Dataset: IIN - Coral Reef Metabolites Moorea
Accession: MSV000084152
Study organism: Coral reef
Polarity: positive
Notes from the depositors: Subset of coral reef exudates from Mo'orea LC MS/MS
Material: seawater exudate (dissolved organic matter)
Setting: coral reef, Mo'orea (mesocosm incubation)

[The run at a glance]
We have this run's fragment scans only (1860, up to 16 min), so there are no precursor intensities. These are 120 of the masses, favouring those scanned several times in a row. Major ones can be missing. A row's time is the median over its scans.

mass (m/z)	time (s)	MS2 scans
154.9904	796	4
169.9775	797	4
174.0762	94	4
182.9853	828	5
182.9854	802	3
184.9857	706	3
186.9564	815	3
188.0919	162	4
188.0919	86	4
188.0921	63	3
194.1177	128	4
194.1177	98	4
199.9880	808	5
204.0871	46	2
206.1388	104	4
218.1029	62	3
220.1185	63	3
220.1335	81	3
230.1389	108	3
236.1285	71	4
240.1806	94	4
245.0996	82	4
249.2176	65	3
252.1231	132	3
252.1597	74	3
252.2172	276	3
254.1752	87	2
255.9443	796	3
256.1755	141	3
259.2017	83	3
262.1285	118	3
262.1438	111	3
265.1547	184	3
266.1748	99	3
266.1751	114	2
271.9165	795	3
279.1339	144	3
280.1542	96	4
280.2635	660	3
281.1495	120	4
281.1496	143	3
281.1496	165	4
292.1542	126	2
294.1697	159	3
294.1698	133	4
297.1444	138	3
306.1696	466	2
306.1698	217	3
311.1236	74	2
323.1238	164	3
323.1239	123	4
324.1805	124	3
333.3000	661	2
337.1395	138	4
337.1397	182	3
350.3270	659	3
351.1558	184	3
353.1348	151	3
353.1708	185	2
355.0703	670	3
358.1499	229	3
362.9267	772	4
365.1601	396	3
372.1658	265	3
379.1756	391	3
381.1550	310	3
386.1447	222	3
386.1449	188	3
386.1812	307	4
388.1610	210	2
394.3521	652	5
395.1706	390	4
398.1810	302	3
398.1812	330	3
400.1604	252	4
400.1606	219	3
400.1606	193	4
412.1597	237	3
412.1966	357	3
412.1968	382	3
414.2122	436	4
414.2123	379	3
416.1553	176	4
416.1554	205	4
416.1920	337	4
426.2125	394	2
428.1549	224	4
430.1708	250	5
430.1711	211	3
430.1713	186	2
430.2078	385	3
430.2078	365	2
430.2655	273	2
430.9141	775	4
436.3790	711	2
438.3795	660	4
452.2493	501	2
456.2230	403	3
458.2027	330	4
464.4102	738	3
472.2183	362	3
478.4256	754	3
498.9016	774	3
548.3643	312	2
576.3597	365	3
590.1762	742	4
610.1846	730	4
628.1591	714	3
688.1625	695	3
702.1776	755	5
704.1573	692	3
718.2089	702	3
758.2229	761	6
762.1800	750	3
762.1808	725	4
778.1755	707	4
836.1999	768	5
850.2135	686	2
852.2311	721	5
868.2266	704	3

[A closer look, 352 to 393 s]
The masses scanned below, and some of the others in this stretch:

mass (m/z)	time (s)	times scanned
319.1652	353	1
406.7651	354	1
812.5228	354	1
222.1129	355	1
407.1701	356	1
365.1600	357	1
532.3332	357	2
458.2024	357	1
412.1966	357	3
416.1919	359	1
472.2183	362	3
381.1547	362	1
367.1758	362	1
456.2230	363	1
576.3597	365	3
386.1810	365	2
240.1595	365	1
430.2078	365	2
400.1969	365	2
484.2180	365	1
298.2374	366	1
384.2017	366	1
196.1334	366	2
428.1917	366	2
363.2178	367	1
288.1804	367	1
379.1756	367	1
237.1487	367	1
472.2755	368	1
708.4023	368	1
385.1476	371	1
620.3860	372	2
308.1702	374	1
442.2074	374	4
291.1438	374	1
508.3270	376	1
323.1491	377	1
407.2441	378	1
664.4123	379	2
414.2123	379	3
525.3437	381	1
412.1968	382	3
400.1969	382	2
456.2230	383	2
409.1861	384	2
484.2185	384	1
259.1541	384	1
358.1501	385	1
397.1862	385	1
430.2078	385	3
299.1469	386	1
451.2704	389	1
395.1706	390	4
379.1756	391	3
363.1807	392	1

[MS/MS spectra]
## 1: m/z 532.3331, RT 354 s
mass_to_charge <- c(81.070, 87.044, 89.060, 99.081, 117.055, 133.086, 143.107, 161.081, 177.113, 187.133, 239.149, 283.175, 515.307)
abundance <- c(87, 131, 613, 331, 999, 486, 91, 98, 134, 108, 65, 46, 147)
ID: C23H50NO12+; most likely C23H46O12 as [M+NH4]+. No structure assigned.
Peak assignments: m/z 515.307 C23H47O12+ loss of NH3; m/z 283.175 C12H27O7+; m/z 239.149 C10H23O6+; m/z 187.133 C10H19O3+; m/z 177.113 C8H17O4+; m/z 161.081 C7H13O4+; m/z 143.107 C8H15O2+; m/z 133.086 C6H13O3+; m/z 117.055 C5H9O3+; m/z 99.081 C6H11O+; m/z 89.060 C4H9O2+; m/z 87.044 C4H7O2+; m/z 81.070 C6H9+

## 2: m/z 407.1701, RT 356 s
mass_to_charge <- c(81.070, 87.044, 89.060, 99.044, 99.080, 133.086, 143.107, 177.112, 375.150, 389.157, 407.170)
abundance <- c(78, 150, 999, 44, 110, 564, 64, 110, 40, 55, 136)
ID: Ion formula C21H27O8+; adduct and structure open.
Peak assignments: m/z 407.170 C21H27O8+ precursor; m/z 177.112 C8H17O4+; m/z 143.107 C8H15O2+; m/z 133.086 C6H13O3+; m/z 99.080 C6H11O+; m/z 99.044 C5H7O2+; m/z 89.060 C4H9O2+; m/z 87.044 C4H7O2+; m/z 81.070 C6H9+

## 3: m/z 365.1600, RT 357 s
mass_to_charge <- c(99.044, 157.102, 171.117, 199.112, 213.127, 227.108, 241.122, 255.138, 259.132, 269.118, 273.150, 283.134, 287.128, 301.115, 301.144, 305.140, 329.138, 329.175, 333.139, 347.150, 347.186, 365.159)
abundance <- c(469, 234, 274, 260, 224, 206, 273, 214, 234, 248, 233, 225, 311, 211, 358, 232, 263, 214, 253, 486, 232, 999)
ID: Ion formula C19H25O7+; adduct and structure open.
Peak assignments: m/z 365.159 C19H25O7+ precursor; m/z 347.150 C19H23O6+ loss of H2O; m/z 329.138 C19H21O5+ loss of 2 H2O; m/z 305.140 C17H21O5+ loss of C2H4O2; m/z 301.144 C18H21O4+ loss of CH2O2 + H2O; m/z 287.128 C17H19O4+ loss of C2H6O3; m/z 283.134 C18H19O3+; m/z 273.150 C17H21O3+ loss of C2H4O4; m/z 269.118 C17H17O3+; m/z 259.132 C16H19O3+ loss of C3H6O4; m/z 255.138 C17H19O2+ loss of C2H6O5; m/z 241.122 C16H17O2+ loss of C3H8O5; m/z 227.108 C15H15O2+ loss of C4H10O5; m/z 213.127 C15H17O+ loss of C4H8O6; m/z 199.112 C14H15O+ loss of C5H10O6; m/z 171.117 C13H15+ loss of C6H10O7; m/z 157.102 C12H13+; m/z 99.044 C5H7O2+

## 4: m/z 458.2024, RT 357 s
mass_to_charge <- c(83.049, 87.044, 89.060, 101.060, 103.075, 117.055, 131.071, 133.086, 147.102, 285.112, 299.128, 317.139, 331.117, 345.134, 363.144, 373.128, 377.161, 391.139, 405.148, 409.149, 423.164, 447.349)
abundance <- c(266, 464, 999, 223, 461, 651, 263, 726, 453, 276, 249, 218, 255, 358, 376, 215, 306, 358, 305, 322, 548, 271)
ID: C21H32NO10+; most likely C21H28O10 as [M+NH4]+. No structure assigned.
Peak assignments: m/z 423.164 C21H27O9+ loss of H2O + NH3; m/z 409.149 C20H25O9+; m/z 391.139 C20H23O8+; m/z 377.161 C20H25O7+; m/z 373.128 C20H21O7+; m/z 363.144 C19H23O7+; m/z 345.134 C19H21O6+; m/z 331.117 C18H19O6+; m/z 317.139 C18H21O5+; m/z 299.128 C18H19O4+; m/z 147.102 C7H15O3+; m/z 133.086 C6H13O3+; m/z 131.071 C6H11O3+; m/z 117.055 C5H9O3+; m/z 103.075 C5H11O2+; m/z 101.060 C5H9O2+; m/z 89.060 C4H9O2+; m/z 87.044 C4H7O2+; m/z 83.049 C5H7O+

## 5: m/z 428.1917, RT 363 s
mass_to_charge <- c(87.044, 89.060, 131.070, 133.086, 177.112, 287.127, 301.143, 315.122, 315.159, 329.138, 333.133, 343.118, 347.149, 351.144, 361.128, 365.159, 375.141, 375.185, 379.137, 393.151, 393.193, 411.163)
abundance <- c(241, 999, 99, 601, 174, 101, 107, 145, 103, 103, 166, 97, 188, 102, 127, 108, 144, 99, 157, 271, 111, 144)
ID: C20H30NO9+; most likely C20H26O9 as [M+NH4]+. No structure assigned.
Peak assignments: m/z 365.159 C19H25O7+ loss of CH5NO2; m/z 361.128 C19H21O7+; m/z 351.144 C18H23O7+ loss of C2H7NO2; m/z 347.149 C19H23O6+; m/z 343.118 C19H19O6+; m/z 333.133 C18H21O6+; m/z 329.138 C19H21O5+; m/z 315.159 C19H23O4+; m/z 315.122 C18H19O5+; m/z 301.143 C18H21O4+; m/z 287.127 C17H19O4+; m/z 177.112 C8H17O4+; m/z 133.086 C6H13O3+; m/z 131.070 C6H11O3+; m/z 89.060 C4H9O2+; m/z 87.044 C4H7O2+

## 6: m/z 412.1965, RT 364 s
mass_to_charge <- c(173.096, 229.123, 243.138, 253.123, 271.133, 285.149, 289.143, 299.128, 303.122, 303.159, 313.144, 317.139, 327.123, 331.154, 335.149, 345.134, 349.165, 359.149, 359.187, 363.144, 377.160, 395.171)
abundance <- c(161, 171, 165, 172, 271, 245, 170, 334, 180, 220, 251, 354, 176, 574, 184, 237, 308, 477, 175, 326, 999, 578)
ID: C20H30NO8+; most likely C20H26O8 as [M+NH4]+. No structure assigned.
Peak assignments: m/z 395.171 C20H27O8+ loss of NH3; m/z 377.160 C20H25O7+ loss of H2O + NH3; m/z 363.144 C19H23O7+; m/z 359.149 C20H23O6+ loss of 2 H2O + NH3; m/z 349.165 C19H25O6+ loss of CH5NO2; m/z 345.134 C19H21O6+; m/z 335.149 C18H23O6+ loss of C2H7NO2; m/z 331.154 C19H23O5+; m/z 327.123 C19H19O5+; m/z 317.139 C18H21O5+; m/z 313.144 C19H21O4+; m/z 303.159 C18H23O4+ loss of C2H7NO4; m/z 303.122 C17H19O5+; m/z 299.128 C18H19O4+; m/z 289.143 C17H21O4+ loss of C3H9NO4; m/z 285.149 C18H21O3+; m/z 271.133 C17H19O3+; m/z 253.123 C17H17O2+; m/z 243.138 C16H19O2+ loss of C4H11NO6; m/z 229.123 C15H17O2+ loss of C5H13NO6; m/z 173.096 C12H13O+

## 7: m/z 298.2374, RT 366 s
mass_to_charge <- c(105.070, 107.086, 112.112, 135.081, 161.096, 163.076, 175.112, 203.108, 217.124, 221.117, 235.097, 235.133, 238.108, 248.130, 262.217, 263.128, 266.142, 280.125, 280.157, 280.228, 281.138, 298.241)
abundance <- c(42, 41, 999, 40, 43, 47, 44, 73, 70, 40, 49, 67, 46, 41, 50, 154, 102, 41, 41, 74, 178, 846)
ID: Formula candidates: C17H32NO3+, score 0.66. Top candidate: [M+H]+ of C17H31NO3. If C17H32NO3+: assigned product ions: 280.228 C17H30NO2+, 262.217 C17H28NO+, 163.076 C10H11O2+, 161.096 C11H13O+, 135.081 C9H11O+, 112.112 C7H14N+, 107.086 C8H11+, 105.070 C8H9+.

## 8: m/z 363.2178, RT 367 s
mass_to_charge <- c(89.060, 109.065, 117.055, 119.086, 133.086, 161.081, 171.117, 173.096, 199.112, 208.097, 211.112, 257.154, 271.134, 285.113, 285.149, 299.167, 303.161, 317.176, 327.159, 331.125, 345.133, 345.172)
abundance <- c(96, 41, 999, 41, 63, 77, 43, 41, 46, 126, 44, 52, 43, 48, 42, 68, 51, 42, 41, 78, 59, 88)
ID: Low-mass fragments fit 161.081 C7H13O4+, 133.086 C6H13O3+, 117.055 C5H9O3+, 89.060 C4H9O2+. Formula candidates: C21H31O5+, score 0.14.

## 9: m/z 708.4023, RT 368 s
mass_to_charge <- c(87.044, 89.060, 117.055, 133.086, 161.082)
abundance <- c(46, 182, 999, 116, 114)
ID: [M+NH4]+ of C30H58O17; a weak lead is COC(=O)COCCOCCOCCOCCOCCOCCOCCOCCOCCOCCOCCOCCOCC(=O)OC or something close to it. Likely class: Carboxylic acids and derivatives.
Peak assignments: m/z 161.082 C7H13O4+; m/z 133.086 C6H13O3+; m/z 117.055 C5H9O3+; m/z 89.060 C4H9O2+; m/z 87.044 C4H7O2+
Structure candidates for C30H58O17 [M+NH4]+, most likely first: COC(=O)COCCOCCOCCOCCOCCOCCOCCOCCOCCOCCOCCOCCOCC(=O)OC 41%; O=C(O)CCOCCOCCOCCOCCOCCOCCOCCOCCOCCOCCOCCOCCOCCC(=O)O 30%; not listed 29%

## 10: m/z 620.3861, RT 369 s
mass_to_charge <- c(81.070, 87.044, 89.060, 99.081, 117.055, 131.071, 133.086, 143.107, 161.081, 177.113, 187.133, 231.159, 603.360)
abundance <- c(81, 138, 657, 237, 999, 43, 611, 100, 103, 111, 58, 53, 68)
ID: C27H58NO14+; most likely C27H54O14 as [M+NH4]+. No structure assigned.
Peak assignments: m/z 603.360 C27H55O14+ loss of NH3; m/z 231.159 C12H23O4+; m/z 187.133 C10H19O3+; m/z 177.113 C8H17O4+; m/z 161.081 C7H13O4+; m/z 143.107 C8H15O2+; m/z 133.086 C6H13O3+; m/z 131.071 C6H11O3+; m/z 117.055 C5H9O3+; m/z 99.081 C6H11O+; m/z 89.060 C4H9O2+; m/z 87.044 C4H7O2+; m/z 81.070 C6H9+

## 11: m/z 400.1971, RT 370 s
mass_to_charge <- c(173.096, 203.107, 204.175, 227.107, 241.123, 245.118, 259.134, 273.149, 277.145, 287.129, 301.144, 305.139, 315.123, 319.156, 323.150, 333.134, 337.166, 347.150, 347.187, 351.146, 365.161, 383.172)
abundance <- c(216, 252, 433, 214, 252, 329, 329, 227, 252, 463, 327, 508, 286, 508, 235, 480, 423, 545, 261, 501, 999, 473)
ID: Ion formula C19H30NO8+; adduct and structure open.
Peak assignments: m/z 383.172 C19H27O8+ loss of NH3; m/z 365.161 C19H25O7+ loss of H2O + NH3; m/z 347.150 C19H23O6+ loss of 2 H2O + NH3; m/z 337.166 C18H25O6+ loss of CH5NO2; m/z 333.134 C18H21O6+; m/z 323.150 C17H23O6+ loss of C2H7NO2; m/z 315.123 C18H19O5+; m/z 305.139 C17H21O5+; m/z 301.144 C18H21O4+; m/z 287.129 C17H19O4+; m/z 277.145 C16H21O4+ loss of C3H9NO4; m/z 273.149 C17H21O3+; m/z 259.134 C16H19O3+; m/z 241.123 C16H17O2+; m/z 204.175 C14H22N+ loss of C5H8O8; m/z 203.107 C13H15O2+ loss of C6H15NO6; m/z 173.096 C12H13O+

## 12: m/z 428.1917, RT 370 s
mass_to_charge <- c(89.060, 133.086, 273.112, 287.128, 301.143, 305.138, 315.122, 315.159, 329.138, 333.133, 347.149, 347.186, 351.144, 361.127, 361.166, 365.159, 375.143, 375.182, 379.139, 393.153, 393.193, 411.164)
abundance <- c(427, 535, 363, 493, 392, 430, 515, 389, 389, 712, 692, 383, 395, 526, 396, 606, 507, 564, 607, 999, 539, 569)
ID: C20H30NO9+; most likely C20H26O9 as [M+NH4]+. No structure assigned.
Peak assignments: m/z 411.164 C20H27O9+ loss of NH3; m/z 393.153 C20H25O8+ loss of H2O + NH3; m/z 379.139 C19H23O8+; m/z 375.143 C20H23O7+ loss of 2 H2O + NH3; m/z 365.159 C19H25O7+ loss of CH5NO2; m/z 361.127 C19H21O7+; m/z 351.144 C18H23O7+ loss of C2H7NO2; m/z 347.149 C19H23O6+; m/z 333.133 C18H21O6+; m/z 329.138 C19H21O5+; m/z 315.159 C19H23O4+; m/z 315.122 C18H19O5+; m/z 305.138 C17H21O5+ loss of C3H9NO4; m/z 301.143 C18H21O4+; m/z 287.128 C17H19O4+; m/z 133.086 C6H13O3+; m/z 89.060 C4H9O2+

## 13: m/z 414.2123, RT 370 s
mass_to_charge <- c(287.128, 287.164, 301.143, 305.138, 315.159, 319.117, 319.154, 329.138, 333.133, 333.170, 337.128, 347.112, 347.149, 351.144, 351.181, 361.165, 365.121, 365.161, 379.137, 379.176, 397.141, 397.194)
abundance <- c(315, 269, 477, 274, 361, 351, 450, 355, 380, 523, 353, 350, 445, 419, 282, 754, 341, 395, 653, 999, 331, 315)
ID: C20H32NO8+; most likely C20H28O8 as [M+NH4]+. No structure assigned.
Peak assignments: m/z 379.176 C20H27O7+ loss of H2O + NH3; m/z 361.165 C20H25O6+ loss of 2 H2O + NH3; m/z 351.181 C19H27O6+ loss of CH5NO2; m/z 351.144 C18H23O7+; m/z 347.149 C19H23O6+; m/z 337.128 C17H21O7+; m/z 333.170 C19H25O5+; m/z 333.133 C18H21O6+; m/z 329.138 C19H21O5+; m/z 319.154 C18H23O5+; m/z 319.117 C17H19O6+; m/z 315.159 C19H23O4+; m/z 305.138 C17H21O5+; m/z 301.143 C18H21O4+; m/z 287.164 C18H23O3+; m/z 287.128 C17H19O4+

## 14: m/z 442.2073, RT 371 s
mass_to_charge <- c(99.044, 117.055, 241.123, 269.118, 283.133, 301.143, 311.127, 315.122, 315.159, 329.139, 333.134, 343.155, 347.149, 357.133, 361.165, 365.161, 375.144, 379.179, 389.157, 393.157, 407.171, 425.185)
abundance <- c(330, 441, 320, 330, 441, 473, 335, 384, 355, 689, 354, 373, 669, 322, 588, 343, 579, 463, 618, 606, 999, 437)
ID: C21H32NO9+; most likely C21H28O9 as [M+NH4]+. No structure assigned.
Peak assignments: m/z 407.171 C21H27O8+ loss of H2O + NH3; m/z 375.144 C20H23O7+; m/z 365.161 C19H25O7+ loss of C2H7NO2; m/z 361.165 C20H25O6+; m/z 357.133 C20H21O6+; m/z 347.149 C19H23O6+; m/z 343.155 C20H23O5+; m/z 333.134 C18H21O6+; m/z 329.139 C19H21O5+; m/z 315.159 C19H23O4+; m/z 315.122 C18H19O5+; m/z 311.127 C19H19O4+; m/z 301.143 C18H21O4+; m/z 283.133 C18H19O3+; m/z 241.123 C16H17O2+; m/z 117.055 C5H9O3+; m/z 99.044 C5H7O2+

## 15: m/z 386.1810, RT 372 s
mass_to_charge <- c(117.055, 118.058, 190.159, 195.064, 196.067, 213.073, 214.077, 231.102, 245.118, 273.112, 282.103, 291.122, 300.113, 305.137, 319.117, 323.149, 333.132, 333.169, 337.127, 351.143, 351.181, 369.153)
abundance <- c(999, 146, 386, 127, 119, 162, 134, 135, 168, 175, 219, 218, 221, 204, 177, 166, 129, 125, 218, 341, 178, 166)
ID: Ion formula C18H28NO8+; adduct and structure open.
Peak assignments: m/z 369.153 C18H25O8+ loss of NH3; m/z 351.143 C18H23O7+ loss of H2O + NH3; m/z 337.127 C17H21O7+; m/z 333.132 C18H21O6+ loss of 2 H2O + NH3; m/z 323.149 C17H23O6+ loss of CH5NO2; m/z 273.112 C16H17O4+; m/z 245.118 C15H17O3+; m/z 190.159 C13H20N+ loss of C5H8O8; m/z 117.055 C5H9O3+

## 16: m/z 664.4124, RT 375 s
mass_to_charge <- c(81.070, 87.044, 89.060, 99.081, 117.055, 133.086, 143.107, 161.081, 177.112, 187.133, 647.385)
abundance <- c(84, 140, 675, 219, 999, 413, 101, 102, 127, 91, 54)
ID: C29H62NO15+; most likely C29H58O15 as [M+NH4]+. No structure assigned.
Peak assignments: m/z 647.385 C29H59O15+ loss of NH3; m/z 187.133 C10H19O3+; m/z 177.112 C8H17O4+; m/z 161.081 C7H13O4+; m/z 143.107 C8H15O2+; m/z 133.086 C6H13O3+; m/z 117.055 C5H9O3+; m/z 99.081 C6H11O+; m/z 89.060 C4H9O2+; m/z 87.044 C4H7O2+; m/z 81.070 C6H9+

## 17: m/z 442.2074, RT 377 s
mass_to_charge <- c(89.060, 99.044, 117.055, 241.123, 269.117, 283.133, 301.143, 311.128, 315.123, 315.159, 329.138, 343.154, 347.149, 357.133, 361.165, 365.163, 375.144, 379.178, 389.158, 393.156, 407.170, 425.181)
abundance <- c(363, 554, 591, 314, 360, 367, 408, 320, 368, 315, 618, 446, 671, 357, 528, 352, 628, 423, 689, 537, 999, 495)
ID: C21H32NO9+; most likely C21H28O9 as [M+NH4]+. No structure assigned.
Peak assignments: m/z 425.181 C21H29O9+ loss of NH3; m/z 407.170 C21H27O8+ loss of H2O + NH3; m/z 393.156 C20H25O8+; m/z 375.144 C20H23O7+; m/z 361.165 C20H25O6+; m/z 357.133 C20H21O6+; m/z 347.149 C19H23O6+; m/z 343.154 C20H23O5+; m/z 329.138 C19H21O5+; m/z 315.159 C19H23O4+; m/z 315.123 C18H19O5+; m/z 311.128 C19H19O4+; m/z 301.143 C18H21O4+; m/z 283.133 C18H19O3+; m/z 241.123 C16H17O2+; m/z 117.055 C5H9O3+; m/z 99.044 C5H7O2+; m/z 89.060 C4H9O2+

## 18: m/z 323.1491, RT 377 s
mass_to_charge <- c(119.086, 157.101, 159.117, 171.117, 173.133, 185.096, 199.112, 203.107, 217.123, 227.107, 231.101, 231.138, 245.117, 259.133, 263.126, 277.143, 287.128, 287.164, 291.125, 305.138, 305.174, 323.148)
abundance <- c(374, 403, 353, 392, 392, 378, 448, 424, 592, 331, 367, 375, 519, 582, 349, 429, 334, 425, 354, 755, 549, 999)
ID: Ion formula C17H23O6+; adduct and structure open.
Peak assignments: m/z 323.148 C17H23O6+ precursor; m/z 305.138 C17H21O5+ loss of H2O; m/z 287.128 C17H19O4+ loss of 2 H2O; m/z 277.143 C16H21O4+ loss of CH2O2; m/z 259.133 C16H19O3+ loss of CH2O2 + H2O; m/z 245.117 C15H17O3+ loss of C2H6O3; m/z 231.138 C15H19O2+ loss of C2H4O4; m/z 231.101 C14H15O3+ loss of C3H8O3; m/z 227.107 C15H15O2+; m/z 217.123 C14H17O2+ loss of C3H6O4; m/z 203.107 C13H15O2+ loss of C4H8O4; m/z 199.112 C14H15O+ loss of C3H8O5; m/z 185.096 C13H13O+ loss of C4H10O5; m/z 173.133 C13H17+ loss of C4H6O6; m/z 171.117 C13H15+ loss of C4H8O6; m/z 159.117 C12H15+ loss of C5H8O6; m/z 157.101 C12H13+ loss of C5H10O6; m/z 119.086 C9H11+

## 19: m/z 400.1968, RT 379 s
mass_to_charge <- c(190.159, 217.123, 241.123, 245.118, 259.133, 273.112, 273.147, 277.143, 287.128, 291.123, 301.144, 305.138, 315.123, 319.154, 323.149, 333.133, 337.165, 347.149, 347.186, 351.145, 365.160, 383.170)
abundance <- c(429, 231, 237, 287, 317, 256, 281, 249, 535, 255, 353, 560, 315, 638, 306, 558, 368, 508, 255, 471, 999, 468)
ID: Ion formula C19H30NO8+; adduct and structure open.
Peak assignments: m/z 383.170 C19H27O8+ loss of NH3; m/z 365.160 C19H25O7+ loss of H2O + NH3; m/z 351.145 C18H23O7+; m/z 347.149 C19H23O6+ loss of 2 H2O + NH3; m/z 337.165 C18H25O6+ loss of CH5NO2; m/z 333.133 C18H21O6+; m/z 323.149 C17H23O6+ loss of C2H7NO2; m/z 319.154 C18H23O5+; m/z 315.123 C18H19O5+; m/z 305.138 C17H21O5+; m/z 301.144 C18H21O4+; m/z 291.123 C16H19O5+; m/z 287.128 C17H19O4+; m/z 277.143 C16H21O4+ loss of C3H9NO4; m/z 273.112 C16H17O4+; m/z 259.133 C16H19O3+; m/z 241.123 C16H17O2+; m/z 217.123 C14H17O2+ loss of C5H13NO6; m/z 190.159 C13H20N+

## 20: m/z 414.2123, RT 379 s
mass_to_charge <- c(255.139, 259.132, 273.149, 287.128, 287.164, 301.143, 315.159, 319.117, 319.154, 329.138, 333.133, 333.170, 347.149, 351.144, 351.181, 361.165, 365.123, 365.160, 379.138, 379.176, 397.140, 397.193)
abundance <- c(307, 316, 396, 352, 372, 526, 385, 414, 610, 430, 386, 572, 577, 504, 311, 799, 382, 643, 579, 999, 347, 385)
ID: C20H32NO8+; most likely C20H28O8 as [M+NH4]+. No structure assigned.
Peak assignments: m/z 379.176 C20H27O7+ loss of H2O + NH3; m/z 365.160 C19H25O7+; m/z 361.165 C20H25O6+ loss of 2 H2O + NH3; m/z 351.181 C19H27O6+ loss of CH5NO2; m/z 351.144 C18H23O7+; m/z 347.149 C19H23O6+; m/z 333.170 C19H25O5+; m/z 333.133 C18H21O6+; m/z 329.138 C19H21O5+; m/z 319.154 C18H23O5+; m/z 319.117 C17H19O6+; m/z 315.159 C19H23O4+; m/z 301.143 C18H21O4+; m/z 287.164 C18H23O3+; m/z 287.128 C17H19O4+; m/z 273.149 C17H21O3+; m/z 255.139 C17H19O2+

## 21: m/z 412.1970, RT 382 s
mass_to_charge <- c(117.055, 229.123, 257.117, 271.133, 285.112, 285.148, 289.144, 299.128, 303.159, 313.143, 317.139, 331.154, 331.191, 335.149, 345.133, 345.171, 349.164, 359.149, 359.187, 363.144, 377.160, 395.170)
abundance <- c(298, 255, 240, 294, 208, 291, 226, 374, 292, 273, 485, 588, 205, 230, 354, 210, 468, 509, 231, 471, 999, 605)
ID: C20H30NO8+; most likely C20H26O8 as [M+NH4]+. No structure assigned.
Peak assignments: m/z 395.170 C20H27O8+ loss of NH3; m/z 377.160 C20H25O7+ loss of H2O + NH3; m/z 363.144 C19H23O7+; m/z 359.149 C20H23O6+ loss of 2 H2O + NH3; m/z 349.164 C19H25O6+ loss of CH5NO2; m/z 345.133 C19H21O6+; m/z 335.149 C18H23O6+ loss of C2H7NO2; m/z 331.154 C19H23O5+; m/z 317.139 C18H21O5+; m/z 313.143 C19H21O4+; m/z 303.159 C18H23O4+ loss of C2H7NO4; m/z 299.128 C18H19O4+; m/z 289.144 C17H21O4+ loss of C3H9NO4; m/z 285.148 C18H21O3+; m/z 285.112 C17H17O4+; m/z 271.133 C17H19O3+; m/z 229.123 C15H17O2+ loss of C5H13NO6; m/z 117.055 C5H9O3+

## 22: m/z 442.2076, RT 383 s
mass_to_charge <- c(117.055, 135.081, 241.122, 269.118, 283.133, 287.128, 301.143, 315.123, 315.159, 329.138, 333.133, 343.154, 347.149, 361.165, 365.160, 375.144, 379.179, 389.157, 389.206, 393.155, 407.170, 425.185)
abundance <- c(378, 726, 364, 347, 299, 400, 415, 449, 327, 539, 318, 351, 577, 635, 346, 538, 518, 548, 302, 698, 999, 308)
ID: Ion formula C21H32NO9+; adduct and structure open.
Peak assignments: m/z 407.170 C21H27O8+ loss of H2O + NH3; m/z 393.155 C20H25O8+; m/z 389.206 C18H31NO8+•; m/z 375.144 C20H23O7+; m/z 365.160 C19H25O7+ loss of C2H7NO2; m/z 361.165 C20H25O6+; m/z 347.149 C19H23O6+; m/z 343.154 C20H23O5+; m/z 333.133 C18H21O6+; m/z 329.138 C19H21O5+; m/z 315.159 C19H23O4+; m/z 315.123 C18H19O5+; m/z 301.143 C18H21O4+; m/z 283.133 C18H19O3+; m/z 241.122 C16H17O2+; m/z 135.081 C9H11O+; m/z 117.055 C5H9O3+

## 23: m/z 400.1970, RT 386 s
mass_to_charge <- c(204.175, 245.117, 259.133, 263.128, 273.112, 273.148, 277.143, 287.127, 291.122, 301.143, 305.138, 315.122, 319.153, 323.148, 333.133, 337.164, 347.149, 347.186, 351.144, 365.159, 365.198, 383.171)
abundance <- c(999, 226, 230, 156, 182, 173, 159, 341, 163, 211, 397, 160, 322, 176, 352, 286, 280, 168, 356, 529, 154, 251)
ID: Ion formula C19H30NO8+; adduct and structure open.
Peak assignments: m/z 383.171 C19H27O8+ loss of NH3; m/z 365.159 C19H25O7+ loss of H2O + NH3; m/z 351.144 C18H23O7+; m/z 347.149 C19H23O6+ loss of 2 H2O + NH3; m/z 337.164 C18H25O6+ loss of CH5NO2; m/z 333.133 C18H21O6+; m/z 323.148 C17H23O6+ loss of C2H7NO2; m/z 319.153 C18H23O5+; m/z 315.122 C18H19O5+; m/z 305.138 C17H21O5+; m/z 301.143 C18H21O4+; m/z 291.122 C16H19O5+; m/z 287.127 C17H19O4+; m/z 277.143 C16H21O4+ loss of C3H9NO4; m/z 273.148 C17H21O3+; m/z 273.112 C16H17O4+; m/z 263.128 C15H19O4+ loss of C4H11NO4; m/z 259.133 C16H19O3+; m/z 204.175 C14H22N+ loss of C5H8O8

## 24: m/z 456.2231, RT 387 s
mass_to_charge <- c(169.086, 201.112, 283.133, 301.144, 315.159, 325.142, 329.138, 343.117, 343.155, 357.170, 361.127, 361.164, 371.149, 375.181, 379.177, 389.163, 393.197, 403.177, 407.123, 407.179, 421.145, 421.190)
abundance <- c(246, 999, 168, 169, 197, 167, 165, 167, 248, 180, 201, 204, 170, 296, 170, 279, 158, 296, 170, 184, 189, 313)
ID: C22H34NO9+; most likely C22H30O9 as [M+NH4]+. No structure assigned.
Peak assignments: m/z 403.177 C22H27O7+ loss of 2 H2O + NH3; m/z 379.177 C20H27O7+ loss of C2H7NO2; m/z 375.181 C21H27O6+; m/z 371.149 C21H23O6+; m/z 361.164 C20H25O6+; m/z 361.127 C19H21O7+; m/z 357.170 C21H25O5+; m/z 343.155 C20H23O5+; m/z 343.117 C19H19O6+; m/z 329.138 C19H21O5+; m/z 325.142 C20H21O4+; m/z 315.159 C19H23O4+; m/z 201.112 C10H17O4+; m/z 169.086 C9H13O3+

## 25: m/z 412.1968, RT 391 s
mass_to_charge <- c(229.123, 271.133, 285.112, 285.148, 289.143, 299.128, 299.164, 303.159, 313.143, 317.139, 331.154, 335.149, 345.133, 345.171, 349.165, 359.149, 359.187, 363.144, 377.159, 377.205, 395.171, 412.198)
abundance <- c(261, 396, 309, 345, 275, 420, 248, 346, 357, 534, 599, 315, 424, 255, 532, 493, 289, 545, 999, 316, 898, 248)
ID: C20H30NO8+; most likely C20H26O8 as [M+NH4]+. No structure assigned.
Peak assignments: m/z 412.198 C20H30NO8+ precursor; m/z 395.171 C20H27O8+ loss of NH3; m/z 377.159 C20H25O7+ loss of H2O + NH3; m/z 363.144 C19H23O7+; m/z 359.149 C20H23O6+ loss of 2 H2O + NH3; m/z 349.165 C19H25O6+ loss of CH5NO2; m/z 345.133 C19H21O6+; m/z 335.149 C18H23O6+ loss of C2H7NO2; m/z 331.154 C19H23O5+; m/z 317.139 C18H21O5+; m/z 313.143 C19H21O4+; m/z 303.159 C18H23O4+ loss of C2H7NO4; m/z 299.164 C19H23O3+; m/z 299.128 C18H19O4+; m/z 289.143 C17H21O4+ loss of C3H9NO4; m/z 285.148 C18H21O3+; m/z 285.112 C17H17O4+; m/z 271.133 C17H19O3+; m/z 229.123 C15H17O2+ loss of C5H13NO6

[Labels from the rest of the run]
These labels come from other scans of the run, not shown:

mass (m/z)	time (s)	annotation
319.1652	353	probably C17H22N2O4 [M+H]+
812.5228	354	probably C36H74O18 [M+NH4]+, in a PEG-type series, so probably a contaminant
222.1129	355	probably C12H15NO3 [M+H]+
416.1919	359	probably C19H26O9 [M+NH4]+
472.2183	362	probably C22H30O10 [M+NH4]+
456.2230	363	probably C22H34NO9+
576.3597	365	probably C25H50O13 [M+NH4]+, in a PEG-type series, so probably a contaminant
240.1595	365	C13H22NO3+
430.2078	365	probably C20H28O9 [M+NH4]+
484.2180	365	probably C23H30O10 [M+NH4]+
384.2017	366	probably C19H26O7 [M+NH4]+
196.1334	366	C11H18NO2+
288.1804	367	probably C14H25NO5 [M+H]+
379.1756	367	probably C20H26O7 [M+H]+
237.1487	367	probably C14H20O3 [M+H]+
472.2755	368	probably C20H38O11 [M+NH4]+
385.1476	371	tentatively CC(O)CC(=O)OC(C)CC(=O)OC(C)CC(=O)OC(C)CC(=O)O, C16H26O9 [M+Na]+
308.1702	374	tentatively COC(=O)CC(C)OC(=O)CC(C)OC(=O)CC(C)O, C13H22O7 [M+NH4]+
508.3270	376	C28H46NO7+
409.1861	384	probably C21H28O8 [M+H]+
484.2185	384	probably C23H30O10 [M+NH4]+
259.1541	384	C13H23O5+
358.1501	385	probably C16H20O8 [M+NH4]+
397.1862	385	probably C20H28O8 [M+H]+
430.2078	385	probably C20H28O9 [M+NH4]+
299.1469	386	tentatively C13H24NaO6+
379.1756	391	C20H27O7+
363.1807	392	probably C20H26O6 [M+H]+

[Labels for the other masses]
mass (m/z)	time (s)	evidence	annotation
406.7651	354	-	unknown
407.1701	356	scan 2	C21H27O8+
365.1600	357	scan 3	C19H25O7+
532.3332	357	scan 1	probably C23H46O12 [M+NH4]+, in a PEG-type series, so probably a contaminant
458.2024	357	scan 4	probably C21H28O10 [M+NH4]+
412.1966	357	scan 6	probably C20H26O8 [M+NH4]+
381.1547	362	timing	probably [M+H-H2O]+ of the molecule that gives 416.1919 (C19H26O9)
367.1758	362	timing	probably [M+H]+ of the molecule that gives 384.2017 (C19H26O7)
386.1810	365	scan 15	C18H28NO8+
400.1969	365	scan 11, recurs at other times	C19H30NO8+ (perhaps background, or a peak's tail)
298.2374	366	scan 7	unknown
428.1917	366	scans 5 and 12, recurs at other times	probably C20H26O9 [M+NH4]+ (perhaps background, or a peak's tail)
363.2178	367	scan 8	unknown
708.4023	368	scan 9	tentatively COC(=O)COCCOCCOCCOCCOCCOCCOCCOCCOCCOCCOCCOCCOCC(=O)OC or an isomer, C30H58O17 [M+NH4]+, usually a lab contaminant
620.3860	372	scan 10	probably C27H54O14 [M+NH4]+, in a PEG-type series, so probably a contaminant
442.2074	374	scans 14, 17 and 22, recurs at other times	probably C21H28O9 [M+NH4]+ (perhaps background, or a peak's tail)
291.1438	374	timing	probably [M+H]+ of the molecule that gives 308.1702 (tentatively COC(=O)CC(C)OC(=O)CC(C)OC(=O)CC(C)O)
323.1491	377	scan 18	C17H23O6+
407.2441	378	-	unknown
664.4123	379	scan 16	probably C29H58O15 [M+NH4]+, in a PEG-type series, so probably a contaminant
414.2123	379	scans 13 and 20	probably C20H28O8 [M+NH4]+
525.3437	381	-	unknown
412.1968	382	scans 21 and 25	probably C20H26O8 [M+NH4]+
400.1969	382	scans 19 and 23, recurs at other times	C19H30NO8+ (perhaps background, or a peak's tail)
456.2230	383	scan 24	probably C22H30O9 [M+NH4]+
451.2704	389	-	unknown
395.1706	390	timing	probably [M+H-H2O]+ of the molecule that gives 430.2078 (C20H28O9)

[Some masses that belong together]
- At 359 s, 2 masses probably come from one molecule, C19H26O9: 416.1919 [M+NH4]+ and 381.1547 [M+H-H2O]+.
- At 366 s, 2 masses probably come from one molecule, C19H26O7: 384.2017 [M+NH4]+ and 367.1758 [M+H]+.
- At 374 s, 2 masses probably come from one molecule, tentatively COC(=O)CC(C)OC(=O)CC(C)OC(=O)CC(C)O (C13H22O7): 308.1702 [M+NH4]+ and 291.1438 [M+H]+.
- At 385 s, 2 masses probably come from one molecule, C20H28O9: 430.2078 [M+NH4]+ and 395.1706 [M+H-H2O]+.